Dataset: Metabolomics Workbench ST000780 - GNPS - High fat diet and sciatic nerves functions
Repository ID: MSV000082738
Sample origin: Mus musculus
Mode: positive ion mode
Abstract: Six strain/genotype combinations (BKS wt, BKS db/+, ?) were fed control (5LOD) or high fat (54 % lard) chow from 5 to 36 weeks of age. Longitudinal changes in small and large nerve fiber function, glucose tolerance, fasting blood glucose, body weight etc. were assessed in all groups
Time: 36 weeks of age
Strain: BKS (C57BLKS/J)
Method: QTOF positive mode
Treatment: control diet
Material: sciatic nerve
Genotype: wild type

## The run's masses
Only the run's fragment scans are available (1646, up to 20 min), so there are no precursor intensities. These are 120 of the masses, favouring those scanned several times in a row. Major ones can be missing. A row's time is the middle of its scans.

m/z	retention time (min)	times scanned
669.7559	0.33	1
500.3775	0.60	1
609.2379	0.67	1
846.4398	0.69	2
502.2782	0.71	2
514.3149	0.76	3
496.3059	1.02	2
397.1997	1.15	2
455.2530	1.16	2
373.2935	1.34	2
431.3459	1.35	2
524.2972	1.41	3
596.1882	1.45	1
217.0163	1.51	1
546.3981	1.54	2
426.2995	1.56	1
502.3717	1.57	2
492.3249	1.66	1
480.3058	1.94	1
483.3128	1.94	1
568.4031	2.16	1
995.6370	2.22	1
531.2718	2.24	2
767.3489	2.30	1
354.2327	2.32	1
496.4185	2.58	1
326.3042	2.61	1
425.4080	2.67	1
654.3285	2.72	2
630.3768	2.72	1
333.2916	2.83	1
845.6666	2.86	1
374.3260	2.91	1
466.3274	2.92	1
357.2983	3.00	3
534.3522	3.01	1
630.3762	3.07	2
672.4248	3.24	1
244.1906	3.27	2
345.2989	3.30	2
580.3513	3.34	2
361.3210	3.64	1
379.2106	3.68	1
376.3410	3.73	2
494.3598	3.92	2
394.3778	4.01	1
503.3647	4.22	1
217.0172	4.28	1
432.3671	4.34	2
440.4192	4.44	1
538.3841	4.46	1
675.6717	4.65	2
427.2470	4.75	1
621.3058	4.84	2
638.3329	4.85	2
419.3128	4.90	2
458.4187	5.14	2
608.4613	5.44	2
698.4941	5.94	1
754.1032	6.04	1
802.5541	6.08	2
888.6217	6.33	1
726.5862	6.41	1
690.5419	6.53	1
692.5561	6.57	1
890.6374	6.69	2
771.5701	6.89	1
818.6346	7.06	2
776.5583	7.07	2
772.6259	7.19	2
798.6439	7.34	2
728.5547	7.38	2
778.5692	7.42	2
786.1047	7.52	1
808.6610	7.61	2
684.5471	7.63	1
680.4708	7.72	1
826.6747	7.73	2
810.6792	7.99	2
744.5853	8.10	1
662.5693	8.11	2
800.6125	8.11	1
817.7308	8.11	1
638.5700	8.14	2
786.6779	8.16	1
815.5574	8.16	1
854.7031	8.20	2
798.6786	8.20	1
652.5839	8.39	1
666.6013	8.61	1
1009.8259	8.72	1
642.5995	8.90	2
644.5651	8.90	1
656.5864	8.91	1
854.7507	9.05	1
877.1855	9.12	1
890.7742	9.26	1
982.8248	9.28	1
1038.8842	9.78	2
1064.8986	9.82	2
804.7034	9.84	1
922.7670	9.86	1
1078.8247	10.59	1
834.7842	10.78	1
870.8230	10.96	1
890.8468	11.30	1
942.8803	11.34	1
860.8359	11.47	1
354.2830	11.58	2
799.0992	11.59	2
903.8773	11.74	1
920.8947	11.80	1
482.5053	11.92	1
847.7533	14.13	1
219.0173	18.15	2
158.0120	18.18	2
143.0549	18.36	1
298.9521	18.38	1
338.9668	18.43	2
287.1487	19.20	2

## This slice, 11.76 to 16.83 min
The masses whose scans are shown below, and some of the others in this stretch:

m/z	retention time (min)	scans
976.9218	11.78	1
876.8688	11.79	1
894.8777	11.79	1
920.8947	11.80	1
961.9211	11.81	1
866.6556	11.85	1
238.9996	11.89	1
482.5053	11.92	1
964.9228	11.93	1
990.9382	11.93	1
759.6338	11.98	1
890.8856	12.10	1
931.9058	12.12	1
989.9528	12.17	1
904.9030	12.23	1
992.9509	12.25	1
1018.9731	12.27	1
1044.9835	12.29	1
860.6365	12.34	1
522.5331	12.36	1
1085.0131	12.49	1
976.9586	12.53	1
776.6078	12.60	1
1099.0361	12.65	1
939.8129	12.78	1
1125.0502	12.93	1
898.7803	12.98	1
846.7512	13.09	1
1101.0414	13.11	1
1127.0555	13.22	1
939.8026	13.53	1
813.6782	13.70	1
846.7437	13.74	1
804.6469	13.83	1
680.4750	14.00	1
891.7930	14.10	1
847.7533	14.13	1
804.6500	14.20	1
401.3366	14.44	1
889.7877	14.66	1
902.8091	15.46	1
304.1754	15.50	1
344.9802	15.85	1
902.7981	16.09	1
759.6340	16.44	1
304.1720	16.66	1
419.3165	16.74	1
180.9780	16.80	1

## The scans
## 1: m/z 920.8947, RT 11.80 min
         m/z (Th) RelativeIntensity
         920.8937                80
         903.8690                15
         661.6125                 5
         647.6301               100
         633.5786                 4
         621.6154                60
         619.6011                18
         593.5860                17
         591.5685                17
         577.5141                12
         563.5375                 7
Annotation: Tentative composition C59H118NO5+.
Peak assignments:
563.5375 C37H71O3+
591.5685 C39H75O3+
593.5860 C39H77O3+
619.6011 C41H79O3+
621.6154 C41H81O3+
647.6301 C43H83O3+
903.8690 C59H115O5+ (NH3 lost)
920.8937 C59H118NO5+ (precursor)

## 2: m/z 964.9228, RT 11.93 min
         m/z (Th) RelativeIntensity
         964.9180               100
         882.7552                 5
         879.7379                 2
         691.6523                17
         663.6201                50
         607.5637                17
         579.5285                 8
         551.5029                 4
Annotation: Precursor ion composition C61H122NO6+; no structure assigned.
Peak assignments:
551.5029 C35H67O4+
607.5637 C39H75O4+
964.9180 C61H122NO6+ (precursor)

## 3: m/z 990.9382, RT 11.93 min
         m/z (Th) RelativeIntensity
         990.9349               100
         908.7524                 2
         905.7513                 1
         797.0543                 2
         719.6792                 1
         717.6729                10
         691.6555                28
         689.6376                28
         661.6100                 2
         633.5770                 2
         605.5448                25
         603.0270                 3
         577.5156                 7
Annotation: Ion formula C63H124NO6+; adduct and structure open.
Peak assignments:
577.5156 C37H69O4+
633.5770 C41H77O4+
661.6100 C43H81O4+
691.6555 C45H87O4+
717.6729 C47H89O4+
990.9349 C63H124NO6+ (precursor)

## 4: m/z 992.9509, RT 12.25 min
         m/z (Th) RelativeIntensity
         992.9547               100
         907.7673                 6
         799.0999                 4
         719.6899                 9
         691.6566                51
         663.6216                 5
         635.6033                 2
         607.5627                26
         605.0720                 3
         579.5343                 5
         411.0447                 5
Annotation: [M+NH4]+ of TG 60:0, C63H122O6 (rule-based lipid annotation).
Peak assignments:
579.5343 C37H71O4+
607.5627 C39H75O4+
691.6566 C45H87O4+
719.6899 C47H91O4+
992.9547 C63H126NO6+ (precursor)

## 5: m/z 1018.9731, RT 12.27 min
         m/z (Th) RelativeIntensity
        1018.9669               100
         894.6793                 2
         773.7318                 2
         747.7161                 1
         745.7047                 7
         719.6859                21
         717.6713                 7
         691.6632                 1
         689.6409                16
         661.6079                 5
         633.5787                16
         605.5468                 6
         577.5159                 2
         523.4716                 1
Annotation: triacylglycerol; TG 62:1; C65H124O6; [M+NH4]+.
Peak assignments:
577.5159 C37H69O4+
605.5468 C39H73O4+
633.5787 C41H77O4+
661.6079 C43H81O4+
689.6409 C45H85O4+
691.6632 C45H87O4+
717.6713 C47H89O4+
719.6859 C47H91O4+
745.7047 C49H93O4+
1018.9669 C65H128NO6+ (precursor)

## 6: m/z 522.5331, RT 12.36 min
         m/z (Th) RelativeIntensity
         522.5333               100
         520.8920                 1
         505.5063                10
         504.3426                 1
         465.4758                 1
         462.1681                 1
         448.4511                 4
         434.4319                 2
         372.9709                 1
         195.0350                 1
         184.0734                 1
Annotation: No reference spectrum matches. Ranked ion formulas (unconfirmed): C33H68N3O+ 0.89. The first would be C33H67N3O as [M+H]+. Under C33H68N3O+: assigned ions: 505.5063 C33H65N2O+, 465.4758 C30H61N2O+, 448.4511 C30H58NO+.

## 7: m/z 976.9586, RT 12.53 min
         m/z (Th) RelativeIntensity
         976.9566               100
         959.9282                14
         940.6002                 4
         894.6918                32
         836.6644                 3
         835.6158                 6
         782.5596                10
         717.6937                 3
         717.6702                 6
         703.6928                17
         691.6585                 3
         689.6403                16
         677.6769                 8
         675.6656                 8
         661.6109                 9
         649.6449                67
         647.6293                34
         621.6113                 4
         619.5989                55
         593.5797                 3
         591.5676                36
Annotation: Tentative composition C63H126NO5+.
Peak assignments:
591.5676 C39H75O3+
619.5989 C41H79O3+
647.6293 C43H83O3+
649.6449 C43H85O3+
675.6656 C45H87O3+
677.6769 C45H89O3+
691.6585 C45H87O4+
703.6928 C47H91O3+
976.9566 C63H126NO5+ (precursor)

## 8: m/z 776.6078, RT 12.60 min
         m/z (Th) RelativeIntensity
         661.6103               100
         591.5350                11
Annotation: Tentative composition C43H87NO8P+.
Peak assignments:
591.5350 C38H71O4+

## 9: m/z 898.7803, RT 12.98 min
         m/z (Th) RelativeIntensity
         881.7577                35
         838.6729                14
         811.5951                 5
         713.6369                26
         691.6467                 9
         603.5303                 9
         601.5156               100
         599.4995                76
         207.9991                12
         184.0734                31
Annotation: The ion is best explained as C57H104NO6+.
Peak assignments:
599.4995 C39H67O4+
601.5156 C39H69O4+
603.5303 C39H71O4+
881.7577 C57H101O6+ (NH3 lost)

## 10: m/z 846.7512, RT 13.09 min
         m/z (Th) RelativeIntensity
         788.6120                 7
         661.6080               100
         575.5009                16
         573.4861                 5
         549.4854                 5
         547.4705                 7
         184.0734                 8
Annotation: Likely formula C53H96O6 ([M+NH4]+, ion C53H100NO6+).
Peak assignments:
547.4705 C35H63O4+
549.4854 C35H65O4+
573.4861 C37H65O4+
575.5009 C37H67O4+
661.6080 C43H81O4+

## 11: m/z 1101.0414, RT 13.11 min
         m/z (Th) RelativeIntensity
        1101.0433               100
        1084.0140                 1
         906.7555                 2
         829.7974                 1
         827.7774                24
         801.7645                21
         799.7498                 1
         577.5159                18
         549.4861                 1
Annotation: Ion formula C71H138NO6+; adduct and structure open. Class: Glycerolipids.
Peak assignments:
799.7498 C53H99O4+
801.7645 C53H101O4+
829.7974 C55H105O4+
1101.0433 C71H138NO6+ (precursor)

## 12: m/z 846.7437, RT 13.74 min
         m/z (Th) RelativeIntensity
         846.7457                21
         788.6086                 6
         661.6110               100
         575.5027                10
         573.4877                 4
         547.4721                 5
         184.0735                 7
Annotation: Likely formula C53H96O6 ([M+NH4]+, ion C53H100NO6+). Class: Glycerolipids.
Peak assignments:
547.4721 C35H63O4+
573.4877 C37H65O4+
575.5027 C37H67O4+
661.6110 C43H81O4+
846.7457 C53H100NO6+ (precursor)

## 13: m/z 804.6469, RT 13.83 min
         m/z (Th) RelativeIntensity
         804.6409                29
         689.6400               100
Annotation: Ion formula C45H91NO8P+; adduct and structure open. Class: Glycerophospholipids.

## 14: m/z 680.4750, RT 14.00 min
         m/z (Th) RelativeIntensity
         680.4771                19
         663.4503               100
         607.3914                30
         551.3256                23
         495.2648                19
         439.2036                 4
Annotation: Likely Tris(2,4-di-tert-butylphenyl)phosphate, CC(C)(C)c1ccc(OP(=O)(Oc2ccc(C(C)(C)C)cc2C(C)(C)C)Oc2ccc(C(C)(C)C)cc2C(C)(C)C)c(C(C)(C)C)c1 (C42H63O4P, [M+NH4]+).
Ranked candidates for C42H63O4P [M+NH4]+:
73% Tris(2,4-di-tert-butylphenyl)phosphate, CC(C)(C)c1ccc(OP(=O)(Oc2ccc(C(C)(C)C)cc2C(C)(C)C)Oc2ccc(C(C)(C)C)cc2C(C)(C)C)c(C(C)(C)C)c1
4% tris(3,5-ditert-butylphenyl) phosphate, CC(C)(C)c1cc(OP(=O)(Oc2cc(C(C)(C)C)cc(C(C)(C)C)c2)Oc2cc(C(C)(C)C)cc(C(C)(C)C)c2)cc(C(C)(C)C)c1
23% something else
Peak assignments:
439.2036 C26H32O4P+
495.2648 C30H40O4P+
551.3256 C34H48O4P+
607.3914 C38H56O4P+ (C4H11N lost)
663.4503 C42H64O4P+ (NH3 lost)
680.4771 C42H67NO4P+ (precursor)

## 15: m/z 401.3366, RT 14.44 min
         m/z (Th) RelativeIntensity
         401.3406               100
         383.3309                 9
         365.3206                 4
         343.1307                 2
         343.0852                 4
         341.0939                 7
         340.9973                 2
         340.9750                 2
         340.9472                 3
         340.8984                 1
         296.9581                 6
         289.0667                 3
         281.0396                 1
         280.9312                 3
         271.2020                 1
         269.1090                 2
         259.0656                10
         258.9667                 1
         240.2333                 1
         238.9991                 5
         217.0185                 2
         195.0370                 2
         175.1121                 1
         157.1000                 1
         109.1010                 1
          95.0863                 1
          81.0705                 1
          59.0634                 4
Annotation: Tentative composition C27H45O2+. This scan alone may not settle the call.

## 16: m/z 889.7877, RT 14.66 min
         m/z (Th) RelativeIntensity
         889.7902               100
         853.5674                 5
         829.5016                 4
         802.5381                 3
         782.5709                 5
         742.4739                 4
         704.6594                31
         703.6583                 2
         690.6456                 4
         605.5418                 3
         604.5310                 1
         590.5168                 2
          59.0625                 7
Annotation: Tentative composition C55H105N2O6+. Another ion of the same compound would help confirm this.
Peak assignments:
590.5168 C37H68NO4+
604.5310 C38H70NO4+
605.5418 C34H73N2O6+
704.6594 C45H86NO4+
889.7902 C55H105N2O6+ (precursor)

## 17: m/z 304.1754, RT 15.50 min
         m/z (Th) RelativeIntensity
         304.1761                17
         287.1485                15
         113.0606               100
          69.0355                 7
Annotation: Likely formula C14H22O6 ([M+NH4]+, ion C14H26NO6+).
Ranked candidates for C14H22O6 [M+NH4]+:
55% C=C(C)C(=O)OCCOCCOCCOC(=O)C(=C)C
45% something else
Peak assignments:
113.0606 C6H9O2+
287.1485 C14H23O6+ (NH3 lost)
304.1761 C14H26NO6+ (precursor)

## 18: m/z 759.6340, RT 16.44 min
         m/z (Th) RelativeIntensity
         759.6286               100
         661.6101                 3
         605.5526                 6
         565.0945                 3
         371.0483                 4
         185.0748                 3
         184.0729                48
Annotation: SM 38:1;O2, C43H87N2O6P, [M+H]+; sphingomyelin by its class-specific fragments.
Peak assignments:
184.0729 C5H15NO4P+

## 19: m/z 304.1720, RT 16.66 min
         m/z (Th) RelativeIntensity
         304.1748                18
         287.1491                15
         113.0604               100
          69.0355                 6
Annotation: Likely formula C14H22O6 ([M+NH4]+, ion C14H26NO6+).
Ranked candidates for C14H22O6 [M+NH4]+:
55% C=C(C)C(=O)OCCOCCOCCOC(=O)C(=C)C
45% something else
Peak assignments:
113.0604 C6H9O2+
287.1491 C14H23O6+ (NH3 lost)
304.1748 C14H26NO6+ (precursor)

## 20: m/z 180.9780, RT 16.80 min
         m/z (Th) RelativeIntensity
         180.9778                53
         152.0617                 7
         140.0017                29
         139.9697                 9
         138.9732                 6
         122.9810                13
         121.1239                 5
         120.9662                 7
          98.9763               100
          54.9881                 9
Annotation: Reads as inorganic or metal-containing ion.

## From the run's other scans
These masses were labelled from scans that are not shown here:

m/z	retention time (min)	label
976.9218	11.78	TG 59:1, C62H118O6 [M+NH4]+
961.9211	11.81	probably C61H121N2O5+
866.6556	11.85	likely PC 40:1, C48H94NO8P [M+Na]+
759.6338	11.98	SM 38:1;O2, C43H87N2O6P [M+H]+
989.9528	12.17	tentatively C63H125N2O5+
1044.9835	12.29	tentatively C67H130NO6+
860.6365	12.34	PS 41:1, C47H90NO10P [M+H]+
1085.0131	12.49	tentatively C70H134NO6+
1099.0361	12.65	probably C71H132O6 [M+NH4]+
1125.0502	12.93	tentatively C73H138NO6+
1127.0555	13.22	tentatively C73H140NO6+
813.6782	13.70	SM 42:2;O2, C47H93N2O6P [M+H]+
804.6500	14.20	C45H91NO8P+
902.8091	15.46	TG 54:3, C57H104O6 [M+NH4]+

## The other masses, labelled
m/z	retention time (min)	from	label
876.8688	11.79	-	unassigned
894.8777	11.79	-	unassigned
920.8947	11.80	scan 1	tentatively C59H118NO5+
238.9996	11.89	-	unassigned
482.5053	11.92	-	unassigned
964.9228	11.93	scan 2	C61H122NO6+
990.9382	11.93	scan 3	C63H124NO6+
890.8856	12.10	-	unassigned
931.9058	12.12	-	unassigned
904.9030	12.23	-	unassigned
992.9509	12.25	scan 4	TG 60:0, C63H122O6 [M+NH4]+
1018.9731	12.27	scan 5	TG 62:1, C65H124O6 [M+NH4]+
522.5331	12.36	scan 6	unassigned
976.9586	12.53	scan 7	tentatively C63H126NO5+
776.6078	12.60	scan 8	tentatively C43H87NO8P+
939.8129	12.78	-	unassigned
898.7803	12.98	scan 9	C57H104NO6+
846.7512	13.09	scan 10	probably C53H96O6 [M+NH4]+
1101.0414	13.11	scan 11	C71H138NO6+
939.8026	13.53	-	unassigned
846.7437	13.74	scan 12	probably C53H96O6 [M+NH4]+
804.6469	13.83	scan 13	C45H91NO8P+
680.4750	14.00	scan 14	likely Tris(2,4-di-tert-butylphenyl)phosphate, C42H63O4P [M+NH4]+, usually a lab contaminant
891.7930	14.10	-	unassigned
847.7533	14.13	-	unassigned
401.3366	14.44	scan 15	tentatively C27H45O2+
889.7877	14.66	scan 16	tentatively C55H105N2O6+
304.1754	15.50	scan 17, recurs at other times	probably C14H22O6 [M+NH4]+ (perhaps background, or a peak's tail)
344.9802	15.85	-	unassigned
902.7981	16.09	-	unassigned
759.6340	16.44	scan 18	SM 38:1;O2, C43H87N2O6P [M+H]+
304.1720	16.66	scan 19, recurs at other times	probably C14H22O6 [M+NH4]+ (perhaps background, or a peak's tail)
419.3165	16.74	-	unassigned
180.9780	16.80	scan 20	probably an inorganic or metal-containing ion